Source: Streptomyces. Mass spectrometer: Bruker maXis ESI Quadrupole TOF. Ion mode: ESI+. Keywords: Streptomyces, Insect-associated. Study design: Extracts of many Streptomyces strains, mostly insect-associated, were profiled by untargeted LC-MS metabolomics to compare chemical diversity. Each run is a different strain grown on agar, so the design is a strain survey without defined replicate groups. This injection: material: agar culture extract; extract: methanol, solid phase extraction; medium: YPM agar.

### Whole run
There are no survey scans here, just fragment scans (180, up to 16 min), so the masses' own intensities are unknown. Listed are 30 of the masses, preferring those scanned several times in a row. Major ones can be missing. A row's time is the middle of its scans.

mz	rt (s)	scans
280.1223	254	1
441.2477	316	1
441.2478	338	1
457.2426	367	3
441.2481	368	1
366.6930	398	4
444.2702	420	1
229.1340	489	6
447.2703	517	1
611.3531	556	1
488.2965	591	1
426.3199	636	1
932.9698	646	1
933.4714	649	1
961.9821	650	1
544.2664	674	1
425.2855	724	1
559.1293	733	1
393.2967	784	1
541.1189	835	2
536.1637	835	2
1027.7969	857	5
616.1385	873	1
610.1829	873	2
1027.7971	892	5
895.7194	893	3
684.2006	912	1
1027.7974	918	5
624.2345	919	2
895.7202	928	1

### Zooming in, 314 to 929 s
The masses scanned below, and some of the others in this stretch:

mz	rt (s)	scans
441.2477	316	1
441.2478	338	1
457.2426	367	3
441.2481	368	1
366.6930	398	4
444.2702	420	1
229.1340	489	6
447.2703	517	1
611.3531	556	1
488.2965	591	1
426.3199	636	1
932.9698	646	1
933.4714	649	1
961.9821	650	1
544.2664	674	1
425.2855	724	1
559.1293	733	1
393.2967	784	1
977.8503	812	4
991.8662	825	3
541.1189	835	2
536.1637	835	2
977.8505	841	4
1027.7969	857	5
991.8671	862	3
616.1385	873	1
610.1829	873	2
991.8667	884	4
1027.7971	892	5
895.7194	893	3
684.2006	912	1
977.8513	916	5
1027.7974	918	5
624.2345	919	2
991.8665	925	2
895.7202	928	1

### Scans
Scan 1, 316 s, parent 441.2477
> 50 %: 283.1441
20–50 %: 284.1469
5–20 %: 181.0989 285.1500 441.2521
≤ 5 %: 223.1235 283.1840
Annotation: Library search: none. Tentative formulas, best first: C24H33N4O4+, score 0.18.

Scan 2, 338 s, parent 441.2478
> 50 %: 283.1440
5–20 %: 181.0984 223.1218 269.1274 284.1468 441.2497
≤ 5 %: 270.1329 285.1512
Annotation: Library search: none. Tentative formulas, best first: C24H33N4O4+, score 0.20.

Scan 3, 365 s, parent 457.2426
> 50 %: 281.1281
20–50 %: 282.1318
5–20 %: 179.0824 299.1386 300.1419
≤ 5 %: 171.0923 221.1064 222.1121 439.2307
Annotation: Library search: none. Tentative formulas, best first: C24H33N4O5+, score 0.46; C29H33N2O3+, score 0.17.

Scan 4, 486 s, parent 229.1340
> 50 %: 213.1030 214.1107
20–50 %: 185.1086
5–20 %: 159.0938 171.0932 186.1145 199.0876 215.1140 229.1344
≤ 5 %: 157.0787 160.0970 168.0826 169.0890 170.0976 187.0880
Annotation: [M+H]+ of C14H16N2O, probably Aureusimine B, CC(C)c1ncc(Cc2ccccc2)[nH]c1=O.
Annotated peaks: 159.0938 C10H11N2+ | 171.0932 C11H11N2+ | 185.1086 C12H13N2+ | 187.0880 C11H11N2O+ | 199.0876 C12H11N2O+ | 213.1030 C13H13N2O+ | 229.1344 precursor
Chance of each structure for C14H16N2O [M+H]+: Aureusimine B, CC(C)c1ncc(Cc2ccccc2)[nH]c1=O, p=70% | not listed, p=30%

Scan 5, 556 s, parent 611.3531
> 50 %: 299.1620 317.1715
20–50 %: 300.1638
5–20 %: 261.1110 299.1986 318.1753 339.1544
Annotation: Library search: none. Tentative formulas, best first: C29H56O11P+, score 0.10.

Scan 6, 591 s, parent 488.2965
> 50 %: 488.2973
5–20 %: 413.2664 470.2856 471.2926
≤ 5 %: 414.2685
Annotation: [M+Na]+ of C26H43NO6; probably glycocholic acid, CC(CCC(=O)NCC(=O)O)C1CCC2C3C(O)CC4CC(O)CCC4(C)C3CC(O)C12C or a near isomer.
Annotated peaks: 413.2664 C24H38NaO4+ | 470.2856 C26H41NNaO5+ | 488.2973 precursor
Chance of each structure for C26H43NO6 [M+Na]+: glycocholic acid, CC(CCC(=O)NCC(=O)O)C1CCC2C3C(O)CC4CC(O)CCC4(C)C3CC(O)C12C, p=39% | CC(CCC(=O)NCC(=O)O)C1CCC2C3CC(O)C4CC(O)CCC4(C)C3CC(O)C12C, p=11% | CC(CCC(=O)NCC(=O)O)C1CCC2C3(O)CCC4CC(O)CCC4(C)C3CC(O)C12C, p=5% | not listed, p=45%

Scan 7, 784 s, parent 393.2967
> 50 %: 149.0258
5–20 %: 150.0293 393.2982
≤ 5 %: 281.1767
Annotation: Best ion formula, uncertain: C22H42NaO4+. This scan alone may not settle the call. Much of the strong signal is not assigned to this ion.

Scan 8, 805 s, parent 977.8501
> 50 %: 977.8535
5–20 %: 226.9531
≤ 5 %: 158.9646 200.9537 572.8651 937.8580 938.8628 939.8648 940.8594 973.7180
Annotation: Reads as siloxane background ion. This scan alone may not settle the call.

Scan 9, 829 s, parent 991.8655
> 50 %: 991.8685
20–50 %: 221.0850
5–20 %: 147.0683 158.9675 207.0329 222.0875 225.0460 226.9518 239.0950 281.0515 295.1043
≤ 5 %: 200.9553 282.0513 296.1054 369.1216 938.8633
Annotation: Reads as siloxane background ion.

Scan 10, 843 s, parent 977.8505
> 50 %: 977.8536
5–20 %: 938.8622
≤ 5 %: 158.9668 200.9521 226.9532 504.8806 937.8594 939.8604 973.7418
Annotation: Reads as siloxane background ion. This scan alone may not settle the call.

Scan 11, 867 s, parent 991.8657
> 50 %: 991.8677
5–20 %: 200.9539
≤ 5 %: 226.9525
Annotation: Reads as siloxane background ion. This scan alone may not settle the call.

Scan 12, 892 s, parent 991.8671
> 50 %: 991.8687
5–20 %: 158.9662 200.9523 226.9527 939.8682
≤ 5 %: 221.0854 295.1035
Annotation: Reads as siloxane background ion. This scan alone may not settle the call.

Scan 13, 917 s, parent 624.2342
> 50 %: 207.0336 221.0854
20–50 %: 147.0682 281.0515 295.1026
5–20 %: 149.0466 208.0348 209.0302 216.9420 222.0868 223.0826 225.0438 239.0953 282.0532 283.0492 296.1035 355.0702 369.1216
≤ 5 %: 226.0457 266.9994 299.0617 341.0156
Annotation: Reads as siloxane background ion.

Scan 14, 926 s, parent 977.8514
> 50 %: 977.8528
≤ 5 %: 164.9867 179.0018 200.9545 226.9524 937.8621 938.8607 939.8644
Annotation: Reads as siloxane background ion. This scan alone may not settle the call.

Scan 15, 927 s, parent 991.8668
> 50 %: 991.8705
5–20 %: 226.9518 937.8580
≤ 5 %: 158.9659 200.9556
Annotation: Reads as siloxane background ion. This scan alone may not settle the call.

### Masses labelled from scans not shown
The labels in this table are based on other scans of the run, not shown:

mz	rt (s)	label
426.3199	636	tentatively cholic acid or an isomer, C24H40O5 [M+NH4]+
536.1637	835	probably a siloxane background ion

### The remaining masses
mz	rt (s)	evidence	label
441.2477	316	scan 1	unknown
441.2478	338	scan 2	unknown
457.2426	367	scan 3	unknown
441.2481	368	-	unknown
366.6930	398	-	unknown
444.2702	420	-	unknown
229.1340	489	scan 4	likely Aureusimine B, C14H16N2O [M+H]+
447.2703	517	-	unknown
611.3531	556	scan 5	unknown
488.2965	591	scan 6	likely glycocholic acid or an isomer, C26H43NO6 [M+Na]+
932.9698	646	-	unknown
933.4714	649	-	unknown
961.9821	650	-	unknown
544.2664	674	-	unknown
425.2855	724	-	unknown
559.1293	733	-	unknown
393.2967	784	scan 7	tentatively C22H42NaO4+ (the spectrum may be mixed)
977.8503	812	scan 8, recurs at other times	probably a siloxane background ion (perhaps background, or a peak's tail)
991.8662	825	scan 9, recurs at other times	probably a siloxane background ion (perhaps background, or a peak's tail)
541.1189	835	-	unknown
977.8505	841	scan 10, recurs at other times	probably a siloxane background ion (perhaps background, or a peak's tail)
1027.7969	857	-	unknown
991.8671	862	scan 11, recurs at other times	probably a siloxane background ion (perhaps background, or a peak's tail)
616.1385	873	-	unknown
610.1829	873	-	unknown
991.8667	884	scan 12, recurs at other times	probably a siloxane background ion (perhaps background, or a peak's tail)
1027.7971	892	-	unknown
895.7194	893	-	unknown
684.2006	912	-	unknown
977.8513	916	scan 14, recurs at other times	probably a siloxane background ion (perhaps background, or a peak's tail)
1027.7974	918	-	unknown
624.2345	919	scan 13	probably a siloxane background ion
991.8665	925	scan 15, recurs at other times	probably a siloxane background ion (perhaps background, or a peak's tail)
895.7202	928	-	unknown